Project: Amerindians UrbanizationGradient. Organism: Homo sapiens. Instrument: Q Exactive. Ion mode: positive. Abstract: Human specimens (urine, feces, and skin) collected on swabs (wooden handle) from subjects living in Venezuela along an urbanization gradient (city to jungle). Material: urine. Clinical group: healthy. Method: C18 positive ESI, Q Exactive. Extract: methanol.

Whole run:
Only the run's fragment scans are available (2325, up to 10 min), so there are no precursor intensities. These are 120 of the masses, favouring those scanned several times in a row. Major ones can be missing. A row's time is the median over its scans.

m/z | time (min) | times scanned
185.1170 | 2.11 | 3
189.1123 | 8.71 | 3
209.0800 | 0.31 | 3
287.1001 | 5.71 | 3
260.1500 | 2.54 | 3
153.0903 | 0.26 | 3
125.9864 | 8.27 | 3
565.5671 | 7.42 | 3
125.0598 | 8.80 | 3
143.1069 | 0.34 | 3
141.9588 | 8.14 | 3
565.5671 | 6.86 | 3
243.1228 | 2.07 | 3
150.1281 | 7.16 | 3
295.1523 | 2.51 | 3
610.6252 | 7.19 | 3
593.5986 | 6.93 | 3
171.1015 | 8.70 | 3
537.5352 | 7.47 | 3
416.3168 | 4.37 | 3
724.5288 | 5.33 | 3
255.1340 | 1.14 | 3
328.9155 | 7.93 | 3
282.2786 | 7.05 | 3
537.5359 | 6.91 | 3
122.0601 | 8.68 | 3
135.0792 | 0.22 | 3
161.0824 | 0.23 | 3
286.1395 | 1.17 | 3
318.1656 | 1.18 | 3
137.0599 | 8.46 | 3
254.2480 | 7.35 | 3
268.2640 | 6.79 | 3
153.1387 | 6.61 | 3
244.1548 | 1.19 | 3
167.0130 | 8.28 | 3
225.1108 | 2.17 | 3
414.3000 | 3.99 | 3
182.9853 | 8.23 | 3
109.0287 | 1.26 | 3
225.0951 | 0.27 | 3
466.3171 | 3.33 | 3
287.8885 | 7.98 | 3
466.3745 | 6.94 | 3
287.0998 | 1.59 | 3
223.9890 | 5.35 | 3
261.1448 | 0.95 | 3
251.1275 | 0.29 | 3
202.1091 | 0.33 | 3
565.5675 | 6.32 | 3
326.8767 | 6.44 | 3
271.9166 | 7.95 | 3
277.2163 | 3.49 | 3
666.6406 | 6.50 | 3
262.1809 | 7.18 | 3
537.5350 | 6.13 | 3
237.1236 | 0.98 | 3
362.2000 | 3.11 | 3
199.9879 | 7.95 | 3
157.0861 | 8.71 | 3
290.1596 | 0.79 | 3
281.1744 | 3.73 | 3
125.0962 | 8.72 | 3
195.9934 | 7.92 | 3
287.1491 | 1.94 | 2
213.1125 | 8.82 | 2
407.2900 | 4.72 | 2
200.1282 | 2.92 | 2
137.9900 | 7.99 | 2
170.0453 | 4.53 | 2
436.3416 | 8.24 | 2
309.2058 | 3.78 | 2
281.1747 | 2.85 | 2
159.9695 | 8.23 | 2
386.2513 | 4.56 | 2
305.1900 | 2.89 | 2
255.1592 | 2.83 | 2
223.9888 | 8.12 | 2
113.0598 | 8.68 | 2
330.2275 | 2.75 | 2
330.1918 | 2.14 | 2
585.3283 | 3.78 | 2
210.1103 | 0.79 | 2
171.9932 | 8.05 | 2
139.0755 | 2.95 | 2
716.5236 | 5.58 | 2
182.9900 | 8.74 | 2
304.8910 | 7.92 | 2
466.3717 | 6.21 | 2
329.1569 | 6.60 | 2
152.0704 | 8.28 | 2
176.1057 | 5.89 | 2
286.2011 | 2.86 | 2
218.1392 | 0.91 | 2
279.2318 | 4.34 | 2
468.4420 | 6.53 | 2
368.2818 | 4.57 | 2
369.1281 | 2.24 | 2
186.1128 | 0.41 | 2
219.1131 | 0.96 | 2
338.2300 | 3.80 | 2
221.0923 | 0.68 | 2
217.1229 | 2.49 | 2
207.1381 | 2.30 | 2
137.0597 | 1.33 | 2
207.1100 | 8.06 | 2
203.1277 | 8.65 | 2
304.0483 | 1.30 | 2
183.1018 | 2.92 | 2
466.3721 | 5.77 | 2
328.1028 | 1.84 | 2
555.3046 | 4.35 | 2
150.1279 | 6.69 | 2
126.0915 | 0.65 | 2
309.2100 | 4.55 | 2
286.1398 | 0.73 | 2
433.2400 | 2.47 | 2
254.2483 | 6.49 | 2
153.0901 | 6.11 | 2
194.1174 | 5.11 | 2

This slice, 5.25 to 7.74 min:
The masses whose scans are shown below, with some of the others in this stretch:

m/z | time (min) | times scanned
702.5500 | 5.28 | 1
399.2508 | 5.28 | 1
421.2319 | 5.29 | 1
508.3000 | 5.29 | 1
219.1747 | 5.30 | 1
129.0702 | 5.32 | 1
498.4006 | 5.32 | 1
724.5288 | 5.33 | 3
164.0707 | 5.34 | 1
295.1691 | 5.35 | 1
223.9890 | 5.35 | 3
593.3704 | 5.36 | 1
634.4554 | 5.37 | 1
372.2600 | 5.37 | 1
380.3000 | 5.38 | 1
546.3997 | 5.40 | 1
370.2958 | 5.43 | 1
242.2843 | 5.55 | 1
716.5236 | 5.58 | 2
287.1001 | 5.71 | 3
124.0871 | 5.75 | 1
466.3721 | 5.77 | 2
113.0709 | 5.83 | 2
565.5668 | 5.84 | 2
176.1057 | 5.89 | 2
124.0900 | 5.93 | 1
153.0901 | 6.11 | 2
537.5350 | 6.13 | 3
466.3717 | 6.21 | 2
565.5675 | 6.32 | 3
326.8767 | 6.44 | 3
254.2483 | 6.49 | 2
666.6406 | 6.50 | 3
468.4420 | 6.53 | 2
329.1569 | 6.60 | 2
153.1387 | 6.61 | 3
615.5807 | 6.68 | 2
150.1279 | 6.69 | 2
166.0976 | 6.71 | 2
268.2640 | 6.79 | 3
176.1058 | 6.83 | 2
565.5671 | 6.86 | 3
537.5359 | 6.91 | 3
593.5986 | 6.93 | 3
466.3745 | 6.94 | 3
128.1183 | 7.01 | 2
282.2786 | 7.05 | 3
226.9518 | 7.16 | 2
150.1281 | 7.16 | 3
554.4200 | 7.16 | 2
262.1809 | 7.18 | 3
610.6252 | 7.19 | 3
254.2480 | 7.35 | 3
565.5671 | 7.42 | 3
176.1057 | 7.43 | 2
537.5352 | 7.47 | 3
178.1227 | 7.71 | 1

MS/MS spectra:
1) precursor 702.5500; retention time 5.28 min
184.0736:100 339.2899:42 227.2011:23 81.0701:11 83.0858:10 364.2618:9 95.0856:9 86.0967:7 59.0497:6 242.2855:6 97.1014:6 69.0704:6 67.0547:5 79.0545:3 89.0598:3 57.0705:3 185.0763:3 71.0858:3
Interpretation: Low-mass fragments fit 97.1014 C7H13+, 95.0856 C7H11+, 86.0967 C5H12N+, 83.0858 C6H11+, 81.0701 C6H9+, 69.0704 C5H9+, 67.0547 C5H7+, 59.0497 C3H7O+.

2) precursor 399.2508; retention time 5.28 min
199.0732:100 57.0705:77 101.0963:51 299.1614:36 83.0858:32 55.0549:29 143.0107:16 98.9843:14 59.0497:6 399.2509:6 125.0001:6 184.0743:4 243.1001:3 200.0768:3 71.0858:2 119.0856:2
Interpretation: [M+H]+ of C18H39O7P: Tri(butoxyethyl)phosphate, CCCCOCCOP(=O)(OCCOCCCC)OCCOCCCC. Likely class: Organic phosphoric acids and derivatives.
Structure candidates for C18H39O7P [M+H]+, most likely first:
Tri(butoxyethyl)phosphate, CCCCOCCOP(=O)(OCCOCCCC)OCCOCCCC: 97%
other: 3%
Peaks:
399.2509 C18H40O7P+ precursor
299.1614 C12H28O6P+ from *OP(=O)(OCCOCCCC)OCCOCCCC
199.0732 C6H16O5P+
143.0107 C2H8O5P+
125.0001 C2H6O4P+
101.0963 C6H13O+ from *CCOCCCC
98.9843 H4O4P+
83.0858 C6H11+
59.0497 C3H7O+
57.0705 C4H9+ from *CCCC
55.0549 C4H7+

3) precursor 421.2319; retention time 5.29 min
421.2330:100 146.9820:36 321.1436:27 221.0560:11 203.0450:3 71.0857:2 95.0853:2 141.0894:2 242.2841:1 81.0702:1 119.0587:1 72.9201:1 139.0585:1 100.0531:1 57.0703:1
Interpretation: Appears at about the same time as scan 2, and the two masses fit one molecule, C18H39O7P, as [M+H]+ there and [M+Na]+ here. The ion is then C18H39NaO7P+.
Structure candidates for C18H39O7P [M+Na]+, most likely first:
Tri(butoxyethyl)phosphate, CCCCOCCOP(=O)(OCCOCCCC)OCCOCCCC: 17%
other: 83%
Peaks:
421.2330 C18H39NaO7P+ precursor
321.1436 C12H27NaO6P+
221.0560 C6H15NaO5P+
203.0450 C6H13NaO4P+
146.9820 C2H5NaO4P+
141.0894 C6H14NaO2+
95.0853 C7H11+
71.0857 C5H11+

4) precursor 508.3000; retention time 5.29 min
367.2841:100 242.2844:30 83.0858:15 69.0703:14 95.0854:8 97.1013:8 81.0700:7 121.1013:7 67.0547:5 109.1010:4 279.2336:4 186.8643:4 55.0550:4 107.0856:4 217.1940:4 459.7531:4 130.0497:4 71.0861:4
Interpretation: Likely formula C24H46NO8P ([M+H]+, ion C24H47NO8P+). Likely class: Glycerophospholipids.
Structure candidates for C24H46NO8P [M+H]+, most likely first:
CCCCCCCCC=CCCCCCCCC(=O)OCC(COP(=O)(O)OCCN)OC=O (in silico): 7%
CCCCCCCCC=CCCCCCCCC(=O)OC(COC=O)COP(=O)(O)OCCN (in silico): 4%
other: 89%
Peaks:
367.2841 C22H39O4+
279.2336 C18H31O2+
242.2844 C16H36N+
121.1013 C9H13+
109.1010 C8H13+
107.0856 C8H11+
97.1013 C7H13+
95.0854 C7H11+
83.0858 C6H11+
81.0700 C6H9+
69.0703 C5H9+
67.0547 C5H7+
55.0550 C4H7+

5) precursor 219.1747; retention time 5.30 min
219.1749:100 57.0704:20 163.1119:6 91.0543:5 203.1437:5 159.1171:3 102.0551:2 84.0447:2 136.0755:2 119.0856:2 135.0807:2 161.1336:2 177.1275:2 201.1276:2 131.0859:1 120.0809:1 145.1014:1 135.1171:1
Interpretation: Likely formula C15H22O ([M+H]+, ion C15H23O+).
Structure candidates for C15H22O [M+H]+, most likely first:
3,5-Di-tert-butylbenzaldehyde, CC(C)(C)c1cc(C=O)cc(C(C)(C)C)c1: 20%
other: 80%
Peaks:
219.1749 C15H23O+ precursor
203.1437 C14H19O+
177.1275 C12H17O+
163.1119 C11H15O+
161.1336 C12H17+
159.1171 C12H15+
145.1014 C11H13+
135.1171 C10H15+
135.0807 C9H11O+
131.0859 C10H11+
119.0856 C9H11+
91.0543 C7H7+
57.0704 C4H9+

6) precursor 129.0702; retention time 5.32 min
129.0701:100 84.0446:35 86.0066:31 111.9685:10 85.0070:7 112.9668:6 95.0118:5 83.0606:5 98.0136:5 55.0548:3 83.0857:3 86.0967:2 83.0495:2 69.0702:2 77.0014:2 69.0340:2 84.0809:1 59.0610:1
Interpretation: Ion formula probably C10H9+.

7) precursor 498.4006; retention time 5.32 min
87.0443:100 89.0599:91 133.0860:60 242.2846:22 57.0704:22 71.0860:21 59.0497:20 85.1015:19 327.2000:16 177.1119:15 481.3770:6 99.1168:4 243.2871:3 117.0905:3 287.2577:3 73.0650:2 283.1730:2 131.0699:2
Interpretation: Ion formula C25H56NO8+; adduct and structure open. Likely class: Organooxygen compounds.
Peaks:
481.3770 C25H53O8+
242.2846 C16H36N+
177.1119 C8H17O4+
133.0860 C6H13O3+
89.0599 C4H9O2+
87.0443 C4H7O2+
85.1015 C6H13+
71.0860 C5H11+
59.0497 C3H7O+
57.0704 C4H9+

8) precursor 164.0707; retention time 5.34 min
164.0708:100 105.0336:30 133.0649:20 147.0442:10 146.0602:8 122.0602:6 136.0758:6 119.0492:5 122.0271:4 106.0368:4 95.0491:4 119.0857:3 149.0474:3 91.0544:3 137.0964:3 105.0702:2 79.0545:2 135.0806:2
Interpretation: Ion formula C9H10NO2+; adduct and structure open.
Peaks:
164.0708 C9H10NO2+ precursor
147.0442 C9H7O2+
146.0602 C9H8NO+
136.0758 C8H10NO+
122.0602 C7H8NO+
119.0492 C8H7O+
105.0702 C8H9+
105.0336 C7H5O+
95.0491 C6H7O+
91.0544 C7H7+
79.0545 C6H7+

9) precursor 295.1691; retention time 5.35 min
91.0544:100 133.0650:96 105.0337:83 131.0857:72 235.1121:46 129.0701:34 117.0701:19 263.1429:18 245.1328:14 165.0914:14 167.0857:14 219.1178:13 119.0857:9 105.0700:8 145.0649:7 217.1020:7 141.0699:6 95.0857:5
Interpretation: Likely formula C20H22O2 ([M+H]+, ion C20H23O2+).
Peaks:
263.1429 C19H19O+
245.1328 C19H17+
235.1121 C17H15O+
219.1178 C17H15+
217.1020 C17H13+
167.0857 C13H11+
165.0914 C10H13O2+
145.0649 C10H9O+
141.0699 C11H9+
133.0650 C9H9O+
131.0857 C10H11+
129.0701 C10H9+
119.0857 C9H11+
117.0701 C9H9+
105.0700 C8H9+
105.0337 C7H5O+
95.0857 C7H11+
91.0544 C7H7+

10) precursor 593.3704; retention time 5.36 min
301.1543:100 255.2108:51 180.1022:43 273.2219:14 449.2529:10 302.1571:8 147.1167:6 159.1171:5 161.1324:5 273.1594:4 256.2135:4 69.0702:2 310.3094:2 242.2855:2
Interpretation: Ion formula C33H53O9+; adduct and structure open. A better scan would help confirm this. Some main peaks are unassigned, so the spectrum may be mixed.

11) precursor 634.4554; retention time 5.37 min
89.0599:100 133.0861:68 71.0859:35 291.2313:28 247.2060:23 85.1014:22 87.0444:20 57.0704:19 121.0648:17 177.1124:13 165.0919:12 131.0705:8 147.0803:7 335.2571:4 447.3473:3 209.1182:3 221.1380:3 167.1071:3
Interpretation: C33H60O10, seen as [M+NH4]+. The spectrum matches Nonoxynol-9, CCCCCCCCCc1ccc(OCCOCCOCCOCCOCCOCCOCCOCCOCCO)cc1 (MSI level 2).
Peaks:
335.2571 C21H35O3+ from *CCOCCOCCOc1ccc(CCCCCCCCC)cc1
291.2313 C19H31O2+ from *CCOCCOc1ccc(CCCCCCCCC)cc1
247.2060 C17H27O+ from *CCOc1ccc(CCCCCCCCC)cc1
221.1380 C10H21O5+ from *CCOCCOCCOCCOCCO
209.1182 C12H17O3+
177.1124 C8H17O4+ from *CCOCCOCCOCCO
165.0919 C10H13O2+
147.0803 C10H11O+
133.0861 C6H13O3+ from *CCOCCOCCO
131.0705 C6H11O3+
121.0648 C8H9O+
89.0599 C4H9O2+ from *CCOCCO
87.0444 C4H7O2+
85.1014 C6H13+ from *CCCCCC
71.0859 C5H11+ from *CCCCC
57.0704 C4H9+ from *CCCC

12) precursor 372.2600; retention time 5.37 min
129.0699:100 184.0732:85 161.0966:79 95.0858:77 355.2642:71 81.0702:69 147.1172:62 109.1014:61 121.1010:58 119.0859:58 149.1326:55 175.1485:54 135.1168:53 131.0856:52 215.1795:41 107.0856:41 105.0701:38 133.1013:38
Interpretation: Low-mass fragments fit 149.1326 C11H17+, 147.1172 C11H15+, 135.1168 C10H15+, 133.1013 C10H13+, 131.0856 C10H11+, 129.0699 C10H9+, 121.1010 C9H13+, 119.0859 C9H11+, 109.1014 C8H13+, 107.0856 C8H11+, 105.0701 C8H9+, 95.0858 C7H11+, 81.0702 C6H9+.

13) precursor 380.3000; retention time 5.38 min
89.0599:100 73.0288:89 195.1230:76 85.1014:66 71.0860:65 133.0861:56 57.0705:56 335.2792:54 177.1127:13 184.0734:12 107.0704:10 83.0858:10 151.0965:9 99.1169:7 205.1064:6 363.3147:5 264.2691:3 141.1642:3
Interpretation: Likely formula C19H38O6 ([M+NH4]+, ion C19H42NO6+).
Structure candidates for C19H38O6 [M+NH4]+, most likely first:
CCCCCCCCCCOCCOCCOCCOCCOC=O (in silico): 18%
other: 82%
Peaks:
335.2792 C18H39O5+
205.1064 C9H17O5+
195.1230 C8H19O5+
177.1127 C8H17O4+
151.0965 C6H15O4+
133.0861 C6H13O3+
107.0704 C4H11O3+
99.1169 C7H15+
89.0599 C4H9O2+
85.1014 C6H13+
83.0858 C6H11+
73.0288 C3H5O2+
71.0860 C5H11+
57.0705 C4H9+

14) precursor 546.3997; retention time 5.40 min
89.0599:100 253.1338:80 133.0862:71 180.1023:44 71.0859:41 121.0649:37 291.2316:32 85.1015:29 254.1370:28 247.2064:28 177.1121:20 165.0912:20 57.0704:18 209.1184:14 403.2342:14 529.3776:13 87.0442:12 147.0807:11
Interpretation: Ion formula C29H56NO8+; adduct and structure open.
Peaks:
403.2342 C20H35O8+
291.2316 C19H31O2+
247.2064 C17H27O+
209.1184 C12H17O3+
180.1023 C10H14NO2+
165.0912 C10H13O2+
147.0807 C10H11O+
121.0649 C8H9O+
87.0442 C4H7O2+
85.1015 C6H13+
71.0859 C5H11+
57.0704 C4H9+

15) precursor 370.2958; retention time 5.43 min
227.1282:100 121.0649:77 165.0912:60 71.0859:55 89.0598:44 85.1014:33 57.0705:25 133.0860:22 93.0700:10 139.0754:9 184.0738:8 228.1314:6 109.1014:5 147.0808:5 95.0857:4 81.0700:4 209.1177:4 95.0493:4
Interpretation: Likely formula C21H36O4 ([M+NH4]+, ion C21H40NO4+). Likely class: Phenol ethers.
Peaks:
227.1282 C12H19O4+
165.0912 C10H13O2+
147.0808 C10H11O+
139.0754 C8H11O2+
121.0649 C8H9O+
109.1014 C8H13+
95.0857 C7H11+
95.0493 C6H7O+
93.0700 C7H9+
85.1014 C6H13+
81.0700 C6H9+
71.0859 C5H11+
57.0705 C4H9+

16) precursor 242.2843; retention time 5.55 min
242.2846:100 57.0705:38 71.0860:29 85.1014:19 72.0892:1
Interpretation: Ion formula C16H36N+; adduct and structure open. Likely class: Organonitrogen compounds.
Peaks:
242.2846 C16H36N+ precursor
85.1014 C6H13+
71.0860 C5H11+
57.0705 C4H9+

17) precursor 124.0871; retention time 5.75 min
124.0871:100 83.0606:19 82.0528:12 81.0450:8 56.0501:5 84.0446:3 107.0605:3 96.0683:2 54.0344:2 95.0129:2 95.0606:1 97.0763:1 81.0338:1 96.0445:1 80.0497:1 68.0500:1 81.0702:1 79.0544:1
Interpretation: Ion formula C6H10N3+; adduct and structure open.
Peaks:
124.0871 C6H10N3+ precursor
107.0605 C6H7N2+
97.0763 C5H9N2+
95.0606 C5H7N2+
83.0606 C4H7N2+
81.0450 C4H5N2+
80.0497 C5H6N+
68.0500 C4H6N+
56.0501 C3H6N+
54.0344 C3H4N+

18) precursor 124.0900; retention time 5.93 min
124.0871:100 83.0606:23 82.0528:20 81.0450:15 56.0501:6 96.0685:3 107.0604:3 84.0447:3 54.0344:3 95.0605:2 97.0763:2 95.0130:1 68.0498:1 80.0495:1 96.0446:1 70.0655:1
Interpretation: Ion formula C6H10N3+; adduct and structure open.
Peaks:
124.0871 C6H10N3+ precursor
107.0604 C6H7N2+
97.0763 C5H9N2+
95.0605 C5H7N2+
83.0606 C4H7N2+
81.0450 C4H5N2+
56.0501 C3H6N+
54.0344 C3H4N+

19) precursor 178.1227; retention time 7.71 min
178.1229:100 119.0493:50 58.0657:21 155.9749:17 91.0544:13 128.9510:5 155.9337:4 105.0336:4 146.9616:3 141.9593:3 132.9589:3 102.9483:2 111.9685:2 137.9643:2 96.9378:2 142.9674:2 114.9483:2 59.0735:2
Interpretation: Ion formula C11H16NO+; adduct and structure open.
Structure candidates for C11H16NO [M]+, most likely first:
(2-formylphenyl)methyl-trimethylazanium, C[N+](C)(C)Cc1ccccc1C=O: 28%
trimethyl(phenacyl)azanium, C[N+](C)(C)CC(=O)c1ccccc1: 17%
(3-formylphenyl)methyl-trimethylazanium, C[N+](C)(C)Cc1cccc(C=O)c1: 11%
(4-formylphenyl)methyl-trimethylazanium, C[N+](C)(C)Cc1ccc(C=O)cc1: 7%
other: 37%
Peaks:
178.1229 C11H16NO+ precursor
119.0493 C8H7O+
105.0336 C7H5O+
91.0544 C7H7+
58.0657 C3H8N+

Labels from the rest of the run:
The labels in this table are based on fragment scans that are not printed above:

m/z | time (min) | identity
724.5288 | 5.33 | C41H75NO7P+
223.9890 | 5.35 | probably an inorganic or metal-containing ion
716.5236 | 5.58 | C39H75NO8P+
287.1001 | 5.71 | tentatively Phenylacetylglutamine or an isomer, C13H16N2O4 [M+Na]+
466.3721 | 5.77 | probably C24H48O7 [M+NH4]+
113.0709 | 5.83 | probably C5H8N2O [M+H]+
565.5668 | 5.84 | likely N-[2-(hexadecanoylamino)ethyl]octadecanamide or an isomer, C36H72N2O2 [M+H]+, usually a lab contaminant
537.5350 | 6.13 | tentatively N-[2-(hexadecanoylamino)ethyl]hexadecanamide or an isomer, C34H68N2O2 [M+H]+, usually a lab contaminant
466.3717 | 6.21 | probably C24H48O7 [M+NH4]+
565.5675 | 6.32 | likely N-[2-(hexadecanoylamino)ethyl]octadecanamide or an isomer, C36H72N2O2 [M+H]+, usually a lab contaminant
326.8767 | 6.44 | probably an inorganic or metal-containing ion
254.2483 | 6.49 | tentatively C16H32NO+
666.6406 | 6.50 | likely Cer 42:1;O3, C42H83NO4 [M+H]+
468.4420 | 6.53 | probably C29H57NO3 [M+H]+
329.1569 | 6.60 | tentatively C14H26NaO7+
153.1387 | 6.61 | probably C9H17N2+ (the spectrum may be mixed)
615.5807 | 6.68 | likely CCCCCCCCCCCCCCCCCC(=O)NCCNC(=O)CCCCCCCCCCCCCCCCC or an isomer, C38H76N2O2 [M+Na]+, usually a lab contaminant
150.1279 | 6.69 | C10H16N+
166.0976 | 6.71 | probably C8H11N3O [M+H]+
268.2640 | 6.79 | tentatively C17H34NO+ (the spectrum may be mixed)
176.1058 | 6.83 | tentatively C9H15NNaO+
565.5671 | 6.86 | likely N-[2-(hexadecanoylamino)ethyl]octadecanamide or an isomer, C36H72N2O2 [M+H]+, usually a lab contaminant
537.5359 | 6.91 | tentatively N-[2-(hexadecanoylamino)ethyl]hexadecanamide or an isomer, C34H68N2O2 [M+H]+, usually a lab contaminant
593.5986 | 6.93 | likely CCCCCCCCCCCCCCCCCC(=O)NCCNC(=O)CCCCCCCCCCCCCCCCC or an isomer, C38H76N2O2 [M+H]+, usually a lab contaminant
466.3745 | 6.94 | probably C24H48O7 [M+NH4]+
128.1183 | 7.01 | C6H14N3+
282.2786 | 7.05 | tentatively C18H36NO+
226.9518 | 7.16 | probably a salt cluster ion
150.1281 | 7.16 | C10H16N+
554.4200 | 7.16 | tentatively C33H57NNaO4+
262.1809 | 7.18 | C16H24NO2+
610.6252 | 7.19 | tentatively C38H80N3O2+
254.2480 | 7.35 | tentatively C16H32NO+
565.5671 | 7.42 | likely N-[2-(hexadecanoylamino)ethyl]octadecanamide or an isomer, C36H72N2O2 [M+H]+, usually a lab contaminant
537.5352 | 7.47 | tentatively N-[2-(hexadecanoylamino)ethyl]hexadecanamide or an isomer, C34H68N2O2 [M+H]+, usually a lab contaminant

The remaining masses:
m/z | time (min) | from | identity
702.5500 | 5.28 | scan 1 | unknown
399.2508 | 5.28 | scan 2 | Tri(butoxyethyl)phosphate, C18H39O7P [M+H]+, usually a lab contaminant
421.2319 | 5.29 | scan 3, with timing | probably [M+Na]+ of the molecule that gives 399.2508 (Tri(butoxyethyl)phosphate), usually a lab contaminant
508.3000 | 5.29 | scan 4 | probably C24H46NO8P [M+H]+
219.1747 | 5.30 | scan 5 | probably C15H22O [M+H]+
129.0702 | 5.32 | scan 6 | tentatively C10H9+
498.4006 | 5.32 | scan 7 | C25H56NO8+
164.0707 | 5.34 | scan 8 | C9H10NO2+
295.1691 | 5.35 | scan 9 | probably C20H22O2 [M+H]+
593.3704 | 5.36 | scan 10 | probably C33H53O9+ (the spectrum may be mixed)
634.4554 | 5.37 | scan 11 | putatively Nonoxynol-9, C33H60O10 [M+NH4]+, usually a lab contaminant
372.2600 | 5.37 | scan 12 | unknown
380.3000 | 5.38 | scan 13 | probably C19H38O6 [M+NH4]+
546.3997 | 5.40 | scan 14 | C29H56NO8+, in a PEG-type series, so probably a contaminant
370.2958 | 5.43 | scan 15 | probably C21H36O4 [M+NH4]+, in a PEG-type series, so probably a contaminant
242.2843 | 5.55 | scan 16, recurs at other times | C16H36N+ (perhaps background, or a peak's tail)
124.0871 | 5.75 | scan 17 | C6H10N3+
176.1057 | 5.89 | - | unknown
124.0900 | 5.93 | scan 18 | C6H10N3+
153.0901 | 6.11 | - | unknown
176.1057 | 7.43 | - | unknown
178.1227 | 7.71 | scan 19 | C11H16NO+

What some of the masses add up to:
- At 5.28 min, 2 masses probably come from one molecule, Tri(butoxyethyl)phosphate (C18H39O7P), usually a lab contaminant: 399.2508 [M+H]+ and 421.2319 [M+Na]+.